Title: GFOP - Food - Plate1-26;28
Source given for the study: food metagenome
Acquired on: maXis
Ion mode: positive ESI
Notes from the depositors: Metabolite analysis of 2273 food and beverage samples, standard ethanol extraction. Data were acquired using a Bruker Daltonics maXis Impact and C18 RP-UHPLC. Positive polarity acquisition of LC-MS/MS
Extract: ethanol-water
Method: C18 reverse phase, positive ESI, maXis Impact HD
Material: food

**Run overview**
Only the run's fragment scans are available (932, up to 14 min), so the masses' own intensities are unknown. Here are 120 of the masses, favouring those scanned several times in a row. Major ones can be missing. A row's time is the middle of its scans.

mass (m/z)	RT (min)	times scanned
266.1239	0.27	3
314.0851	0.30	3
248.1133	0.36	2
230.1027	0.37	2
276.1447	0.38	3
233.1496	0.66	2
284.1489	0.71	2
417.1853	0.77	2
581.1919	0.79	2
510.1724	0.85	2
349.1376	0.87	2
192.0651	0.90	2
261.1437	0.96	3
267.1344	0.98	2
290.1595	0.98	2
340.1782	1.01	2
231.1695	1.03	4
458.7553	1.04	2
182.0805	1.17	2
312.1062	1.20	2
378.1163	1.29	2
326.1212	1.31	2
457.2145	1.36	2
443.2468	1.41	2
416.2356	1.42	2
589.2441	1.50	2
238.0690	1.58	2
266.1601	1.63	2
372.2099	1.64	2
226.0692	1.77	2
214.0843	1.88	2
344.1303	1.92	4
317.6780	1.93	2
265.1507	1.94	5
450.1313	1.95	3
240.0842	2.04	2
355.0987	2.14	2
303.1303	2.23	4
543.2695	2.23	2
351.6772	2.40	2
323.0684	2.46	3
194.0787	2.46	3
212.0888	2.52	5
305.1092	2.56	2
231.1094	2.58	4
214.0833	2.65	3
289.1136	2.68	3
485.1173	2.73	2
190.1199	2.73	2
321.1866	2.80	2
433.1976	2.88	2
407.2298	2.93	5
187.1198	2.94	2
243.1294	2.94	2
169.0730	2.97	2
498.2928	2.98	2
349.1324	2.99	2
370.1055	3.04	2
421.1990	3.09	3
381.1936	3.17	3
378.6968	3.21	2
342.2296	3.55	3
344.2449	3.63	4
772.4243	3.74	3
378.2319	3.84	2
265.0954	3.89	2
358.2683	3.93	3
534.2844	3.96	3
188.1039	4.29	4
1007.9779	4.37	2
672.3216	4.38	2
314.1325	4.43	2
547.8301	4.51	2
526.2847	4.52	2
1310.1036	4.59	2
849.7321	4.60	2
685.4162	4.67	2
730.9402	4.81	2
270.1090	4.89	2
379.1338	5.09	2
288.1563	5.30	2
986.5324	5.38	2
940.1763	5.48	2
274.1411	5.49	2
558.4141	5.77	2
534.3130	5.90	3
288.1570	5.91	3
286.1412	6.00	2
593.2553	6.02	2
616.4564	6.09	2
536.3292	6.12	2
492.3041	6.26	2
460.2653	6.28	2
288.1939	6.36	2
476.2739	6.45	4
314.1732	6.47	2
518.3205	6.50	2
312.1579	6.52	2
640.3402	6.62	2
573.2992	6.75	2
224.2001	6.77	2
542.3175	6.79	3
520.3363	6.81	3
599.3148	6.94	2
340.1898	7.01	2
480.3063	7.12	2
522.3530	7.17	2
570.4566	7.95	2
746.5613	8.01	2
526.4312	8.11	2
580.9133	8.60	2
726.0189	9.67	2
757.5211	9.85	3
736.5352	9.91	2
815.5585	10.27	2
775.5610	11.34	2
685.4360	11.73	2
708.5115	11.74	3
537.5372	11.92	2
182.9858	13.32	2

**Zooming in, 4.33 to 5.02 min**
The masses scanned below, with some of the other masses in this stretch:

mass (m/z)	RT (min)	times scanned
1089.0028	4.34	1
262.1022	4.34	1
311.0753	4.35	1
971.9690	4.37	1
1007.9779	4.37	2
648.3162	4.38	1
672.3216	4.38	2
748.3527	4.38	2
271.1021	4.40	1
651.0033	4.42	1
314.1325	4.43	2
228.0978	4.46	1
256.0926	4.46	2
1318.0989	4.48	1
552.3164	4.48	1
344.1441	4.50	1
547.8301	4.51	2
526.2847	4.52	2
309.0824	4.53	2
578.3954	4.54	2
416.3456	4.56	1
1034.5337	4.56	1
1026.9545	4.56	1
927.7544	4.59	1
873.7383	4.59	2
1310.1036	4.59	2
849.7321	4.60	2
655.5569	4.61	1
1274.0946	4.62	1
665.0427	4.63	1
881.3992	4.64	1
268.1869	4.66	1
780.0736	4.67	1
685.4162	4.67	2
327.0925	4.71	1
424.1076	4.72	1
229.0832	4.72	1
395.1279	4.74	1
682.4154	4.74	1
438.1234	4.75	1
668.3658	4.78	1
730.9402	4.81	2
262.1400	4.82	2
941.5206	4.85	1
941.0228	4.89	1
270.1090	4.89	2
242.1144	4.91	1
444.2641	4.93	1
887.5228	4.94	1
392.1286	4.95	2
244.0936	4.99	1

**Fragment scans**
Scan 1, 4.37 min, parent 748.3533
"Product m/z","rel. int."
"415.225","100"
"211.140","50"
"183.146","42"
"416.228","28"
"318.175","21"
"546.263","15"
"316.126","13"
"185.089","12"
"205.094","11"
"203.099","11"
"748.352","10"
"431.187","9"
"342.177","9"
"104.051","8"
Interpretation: Not annotated.

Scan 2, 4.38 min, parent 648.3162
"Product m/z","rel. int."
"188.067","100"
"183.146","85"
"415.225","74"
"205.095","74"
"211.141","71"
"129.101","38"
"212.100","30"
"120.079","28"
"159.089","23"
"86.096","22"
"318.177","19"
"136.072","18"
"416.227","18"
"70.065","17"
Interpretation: Small ions: 86.096 C5H12N+, 70.065 C4H8N+. Commonly read as 86.096 (leucine or isoleucine immonium), 70.065 (proline immonium), though other structures fit.

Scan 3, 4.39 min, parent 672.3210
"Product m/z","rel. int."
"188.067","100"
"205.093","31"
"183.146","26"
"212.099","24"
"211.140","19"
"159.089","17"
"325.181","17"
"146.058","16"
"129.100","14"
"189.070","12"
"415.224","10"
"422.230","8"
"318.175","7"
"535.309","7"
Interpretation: Not annotated.

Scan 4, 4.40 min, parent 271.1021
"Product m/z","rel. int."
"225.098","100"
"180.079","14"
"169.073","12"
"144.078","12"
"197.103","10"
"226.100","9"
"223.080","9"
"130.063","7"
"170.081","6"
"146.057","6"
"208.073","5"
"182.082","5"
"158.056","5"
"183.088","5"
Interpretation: Formula candidates: C10H15N4O5+, score 0.53. The first would be C10H14N4O5 as [M+H]+. If C10H15N4O5+: peaks explained: 225.098 C9H13N4O3+, 223.080 C9H11N4O3+, 197.103 C8H13N4O2+, 169.073 C6H9N4O2+. Neutral losses: CH2O2 to 225.098, C2H2O3 to 197.103.

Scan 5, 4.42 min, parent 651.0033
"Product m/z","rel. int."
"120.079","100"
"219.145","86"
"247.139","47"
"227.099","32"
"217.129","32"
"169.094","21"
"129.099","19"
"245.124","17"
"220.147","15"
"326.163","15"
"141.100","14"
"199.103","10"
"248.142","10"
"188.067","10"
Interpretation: Not annotated.

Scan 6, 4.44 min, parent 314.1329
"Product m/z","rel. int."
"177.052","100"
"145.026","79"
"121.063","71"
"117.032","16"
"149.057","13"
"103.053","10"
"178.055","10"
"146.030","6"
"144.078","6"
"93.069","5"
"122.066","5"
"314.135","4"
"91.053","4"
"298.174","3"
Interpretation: Formula candidates: C13H20N3O6+, score 0.11.

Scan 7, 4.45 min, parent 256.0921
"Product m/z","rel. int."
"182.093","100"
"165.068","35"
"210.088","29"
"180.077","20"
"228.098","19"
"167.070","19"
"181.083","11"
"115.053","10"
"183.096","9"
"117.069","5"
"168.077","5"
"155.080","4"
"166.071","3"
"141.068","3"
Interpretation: Tentative composition C13H15NNaO3+. This ion alone may not settle the call.

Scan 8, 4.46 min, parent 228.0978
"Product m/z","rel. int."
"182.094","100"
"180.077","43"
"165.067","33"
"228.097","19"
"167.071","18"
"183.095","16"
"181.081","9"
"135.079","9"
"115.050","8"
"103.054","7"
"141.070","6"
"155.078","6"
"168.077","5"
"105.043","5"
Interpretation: Tentative composition C12H15NNaO2+. This ion alone may not settle the call.

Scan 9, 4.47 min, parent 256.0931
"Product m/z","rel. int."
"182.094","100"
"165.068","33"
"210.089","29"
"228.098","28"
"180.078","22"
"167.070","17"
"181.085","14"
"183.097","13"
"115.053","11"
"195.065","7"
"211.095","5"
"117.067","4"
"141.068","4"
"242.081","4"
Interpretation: Tentatively O=Cc1ccc2n1C(Cc1ccccc1)C(=O)OC2 (C15H13NO3, [M+H]+). A better scan would help confirm this.
Possible structures for C15H13NO3 [M+H]+ (probability): O=Cc1ccc2n1C(Cc1ccccc1)C(=O)OC2, p=0.53; O=C(O)Cc1cc2c([nH]1)C(=O)c1ccccc1CC2, p=0.03; none of these, p=0.44

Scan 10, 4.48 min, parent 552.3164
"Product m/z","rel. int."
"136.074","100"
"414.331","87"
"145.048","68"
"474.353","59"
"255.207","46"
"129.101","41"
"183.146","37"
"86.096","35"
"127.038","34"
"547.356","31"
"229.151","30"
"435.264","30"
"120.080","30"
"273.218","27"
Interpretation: Small ions: 86.096 C5H12N+. Commonly read as 86.096 (leucine or isoleucine immonium), though other structures fit.

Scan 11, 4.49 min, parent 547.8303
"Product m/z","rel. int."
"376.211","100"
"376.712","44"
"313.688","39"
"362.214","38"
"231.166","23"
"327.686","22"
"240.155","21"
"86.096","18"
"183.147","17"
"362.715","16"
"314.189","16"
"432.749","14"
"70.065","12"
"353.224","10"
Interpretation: Small ions: 86.096 C5H12N+, 70.065 C4H8N+. Commonly read as 86.096 (leucine or isoleucine immonium), though other structures fit.

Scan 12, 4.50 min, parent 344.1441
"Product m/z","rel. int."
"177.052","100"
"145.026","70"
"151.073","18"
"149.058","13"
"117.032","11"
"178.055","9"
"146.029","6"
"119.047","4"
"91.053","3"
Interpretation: Ion formula C19H22NO5+; adduct and structure open. Likely class: Cinnamic acids and derivatives.

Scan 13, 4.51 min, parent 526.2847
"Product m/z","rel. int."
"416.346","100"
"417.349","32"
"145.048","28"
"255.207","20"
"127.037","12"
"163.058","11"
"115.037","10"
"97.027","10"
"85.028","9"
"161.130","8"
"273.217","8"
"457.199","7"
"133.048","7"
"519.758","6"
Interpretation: Tentative composition C29H40N3O6+. A better scan would help confirm this. Much of the strong signal is not assigned to this ion.

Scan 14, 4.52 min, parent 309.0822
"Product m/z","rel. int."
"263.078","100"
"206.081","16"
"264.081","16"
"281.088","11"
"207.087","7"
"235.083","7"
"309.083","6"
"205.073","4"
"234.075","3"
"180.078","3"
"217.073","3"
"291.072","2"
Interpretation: Ion formula C17H13N2O4+; adduct and structure open.

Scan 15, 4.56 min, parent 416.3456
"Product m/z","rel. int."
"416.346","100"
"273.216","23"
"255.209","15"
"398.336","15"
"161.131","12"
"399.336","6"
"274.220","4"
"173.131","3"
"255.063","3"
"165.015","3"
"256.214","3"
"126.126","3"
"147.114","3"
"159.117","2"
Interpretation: Tentative composition C27H44NO2+. What was isolated is the M+2 isotope of that ion.

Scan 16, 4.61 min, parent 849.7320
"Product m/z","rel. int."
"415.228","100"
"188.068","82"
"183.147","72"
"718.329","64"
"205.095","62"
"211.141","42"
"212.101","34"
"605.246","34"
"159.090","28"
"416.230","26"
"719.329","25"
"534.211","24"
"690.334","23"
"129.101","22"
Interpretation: Not annotated.

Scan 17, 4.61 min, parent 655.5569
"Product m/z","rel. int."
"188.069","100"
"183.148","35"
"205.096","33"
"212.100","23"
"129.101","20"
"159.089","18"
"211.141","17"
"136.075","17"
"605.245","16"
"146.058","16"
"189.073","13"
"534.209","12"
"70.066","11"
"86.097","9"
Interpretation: Small ions: 86.097 C5H12N+, 70.066 C4H8N+.

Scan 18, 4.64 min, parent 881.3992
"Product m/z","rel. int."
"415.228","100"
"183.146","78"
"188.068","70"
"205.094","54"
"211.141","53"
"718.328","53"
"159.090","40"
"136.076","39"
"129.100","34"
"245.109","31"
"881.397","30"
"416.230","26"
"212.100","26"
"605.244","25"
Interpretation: Tentative composition C48H57N4O12+. A better scan would help confirm this.

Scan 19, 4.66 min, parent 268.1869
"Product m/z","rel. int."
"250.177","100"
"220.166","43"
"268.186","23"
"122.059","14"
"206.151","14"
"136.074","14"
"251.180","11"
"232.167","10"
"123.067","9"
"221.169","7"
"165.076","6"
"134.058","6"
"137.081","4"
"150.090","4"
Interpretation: Formula candidates: C13H27NNaO3+, score 0.15. Neutral losses: H2O to 250.177, 2 H2O to 232.167.

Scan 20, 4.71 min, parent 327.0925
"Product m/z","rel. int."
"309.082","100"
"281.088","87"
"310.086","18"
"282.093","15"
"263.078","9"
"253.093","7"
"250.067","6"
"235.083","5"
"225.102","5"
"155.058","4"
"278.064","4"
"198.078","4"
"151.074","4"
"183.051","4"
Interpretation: Tentative composition C17H15N2O5+. A better scan would help confirm this.

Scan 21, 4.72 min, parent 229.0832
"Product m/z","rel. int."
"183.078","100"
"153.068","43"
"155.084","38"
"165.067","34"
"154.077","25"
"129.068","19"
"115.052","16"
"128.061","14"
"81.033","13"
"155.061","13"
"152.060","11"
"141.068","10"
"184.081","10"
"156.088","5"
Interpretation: Likely formula C14H12O3 ([M+H]+, ion C14H13O3+).

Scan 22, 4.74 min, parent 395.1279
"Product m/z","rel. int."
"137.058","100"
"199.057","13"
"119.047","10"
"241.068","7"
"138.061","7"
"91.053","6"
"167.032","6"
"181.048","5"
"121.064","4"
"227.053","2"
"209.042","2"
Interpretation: Formula candidates: C17H24NaO9+, score 0.26.

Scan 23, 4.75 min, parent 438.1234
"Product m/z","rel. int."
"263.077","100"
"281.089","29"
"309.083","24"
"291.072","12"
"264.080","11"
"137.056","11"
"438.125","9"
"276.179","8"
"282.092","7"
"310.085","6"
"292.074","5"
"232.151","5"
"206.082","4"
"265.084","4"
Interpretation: Assigned product ions: 206.082 C11H12NO3+, 137.056 C3H9N2O4+. Likely formula C22H19N3O7 ([M+H]+, ion C22H20N3O7+).
Possible structures for C22H19N3O7 [M+H]+ (probability): O=C(O)CCC(NC(=O)c1cc2c([nH]c3ccccc32)c(-c2ccc(CO)o2)n1)C(=O)O (in silico), p=0.21; none of these, p=0.79

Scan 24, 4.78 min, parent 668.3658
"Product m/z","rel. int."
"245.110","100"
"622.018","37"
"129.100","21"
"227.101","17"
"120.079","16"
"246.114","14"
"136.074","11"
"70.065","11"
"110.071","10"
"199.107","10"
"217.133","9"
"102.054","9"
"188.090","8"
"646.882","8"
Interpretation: Small ions: 102.054 C4H8NO2+, 70.065 C4H8N+.

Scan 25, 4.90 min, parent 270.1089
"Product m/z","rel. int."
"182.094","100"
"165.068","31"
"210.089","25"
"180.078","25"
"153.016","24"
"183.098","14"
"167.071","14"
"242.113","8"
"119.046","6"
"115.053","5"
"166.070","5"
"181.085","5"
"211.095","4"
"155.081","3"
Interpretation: Likely formula C16H15NO3 ([M+H]+, ion C16H16NO3+). A better scan would help confirm this.

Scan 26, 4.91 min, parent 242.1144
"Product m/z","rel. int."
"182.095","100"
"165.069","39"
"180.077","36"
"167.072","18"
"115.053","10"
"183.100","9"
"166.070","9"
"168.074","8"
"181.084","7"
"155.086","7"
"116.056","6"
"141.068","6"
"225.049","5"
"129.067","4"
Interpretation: Likely formula C15H15NO2 ([M+H]+, ion C15H16NO2+).

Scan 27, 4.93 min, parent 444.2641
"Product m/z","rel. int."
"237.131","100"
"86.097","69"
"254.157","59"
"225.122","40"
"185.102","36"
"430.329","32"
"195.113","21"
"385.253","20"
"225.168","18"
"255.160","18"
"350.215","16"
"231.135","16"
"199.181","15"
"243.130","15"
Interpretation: Small ions: 86.097 C5H12N+. Commonly read as 86.097 (leucine or isoleucine immonium), though other structures fit.

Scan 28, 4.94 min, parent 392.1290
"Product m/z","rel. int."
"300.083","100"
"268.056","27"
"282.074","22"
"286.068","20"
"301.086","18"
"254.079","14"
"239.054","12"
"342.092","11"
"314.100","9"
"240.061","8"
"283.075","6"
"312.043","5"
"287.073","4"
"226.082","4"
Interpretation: Formula candidates: C14H22N3O10+, score 0.47.

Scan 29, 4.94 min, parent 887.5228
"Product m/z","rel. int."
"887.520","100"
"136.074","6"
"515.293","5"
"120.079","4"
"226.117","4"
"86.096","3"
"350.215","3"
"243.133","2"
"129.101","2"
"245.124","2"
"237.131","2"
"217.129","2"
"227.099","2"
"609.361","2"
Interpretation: Small ions: 86.096 C5H12N+. Commonly read as 86.096 (leucine or isoleucine immonium), though other structures fit.

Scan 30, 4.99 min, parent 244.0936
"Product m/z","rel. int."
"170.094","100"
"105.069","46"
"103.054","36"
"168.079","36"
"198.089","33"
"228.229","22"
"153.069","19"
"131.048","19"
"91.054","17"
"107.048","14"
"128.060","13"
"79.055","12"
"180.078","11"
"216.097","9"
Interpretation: Fragments: 198.089 C13H12NO+, 168.079 C12H10N+, 105.069 C8H9+, 103.054 C8H7+. Likely formula C14H13NO3 ([M+H]+, ion C14H14NO3+).
Possible structures for C14H13NO3 [M+H]+ (probability): 2-(2-formylpyrrol-1-yl)-3-phenylpropanoic acid, O=Cc1cccn1C(Cc1ccccc1)C(=O)O, p=0.49; none of these, p=0.51

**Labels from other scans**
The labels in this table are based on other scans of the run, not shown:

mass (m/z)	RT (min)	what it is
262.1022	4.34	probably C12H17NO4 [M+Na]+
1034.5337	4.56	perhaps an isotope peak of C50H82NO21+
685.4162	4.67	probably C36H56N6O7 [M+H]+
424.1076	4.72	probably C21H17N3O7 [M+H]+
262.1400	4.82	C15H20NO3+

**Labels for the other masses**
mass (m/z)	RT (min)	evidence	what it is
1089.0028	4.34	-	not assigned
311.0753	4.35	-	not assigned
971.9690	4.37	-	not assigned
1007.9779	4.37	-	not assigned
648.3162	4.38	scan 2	not assigned
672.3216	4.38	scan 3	not assigned
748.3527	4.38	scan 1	not assigned
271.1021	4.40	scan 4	not assigned
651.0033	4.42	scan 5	not assigned
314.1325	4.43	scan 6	not assigned
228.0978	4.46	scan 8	tentatively C12H15NNaO2+
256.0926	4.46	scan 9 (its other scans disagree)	tentatively O=Cc1ccc2n1C(Cc1ccccc1)C(=O)OC2, C15H13NO3 [M+H]+
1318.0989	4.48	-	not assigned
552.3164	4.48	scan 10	not assigned
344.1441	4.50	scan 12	C19H22NO5+
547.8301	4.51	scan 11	not assigned
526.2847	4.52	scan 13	tentatively C29H40N3O6+ (the spectrum may be mixed)
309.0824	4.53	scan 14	probably C17H13N2O4+
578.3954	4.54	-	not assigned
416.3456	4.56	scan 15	perhaps an isotope peak of C27H44NO2+
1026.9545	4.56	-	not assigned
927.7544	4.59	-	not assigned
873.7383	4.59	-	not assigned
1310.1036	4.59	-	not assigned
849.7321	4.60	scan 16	not assigned
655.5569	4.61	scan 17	not assigned
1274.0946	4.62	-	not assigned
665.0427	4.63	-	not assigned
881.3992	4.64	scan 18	tentatively C48H57N4O12+
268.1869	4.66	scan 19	not assigned
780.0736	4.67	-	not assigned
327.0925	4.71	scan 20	tentatively C17H15N2O5+
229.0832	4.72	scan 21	probably C14H12O3 [M+H]+
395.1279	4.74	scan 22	not assigned
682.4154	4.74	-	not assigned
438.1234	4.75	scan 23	probably C22H19N3O7 [M+H]+
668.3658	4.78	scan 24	not assigned
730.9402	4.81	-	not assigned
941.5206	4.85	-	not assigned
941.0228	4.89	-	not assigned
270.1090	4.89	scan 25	probably C16H15NO3 [M+H]+
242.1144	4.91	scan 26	probably C15H15NO2 [M+H]+
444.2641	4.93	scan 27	not assigned
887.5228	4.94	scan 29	not assigned
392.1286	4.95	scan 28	not assigned
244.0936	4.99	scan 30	probably C14H13NO3 [M+H]+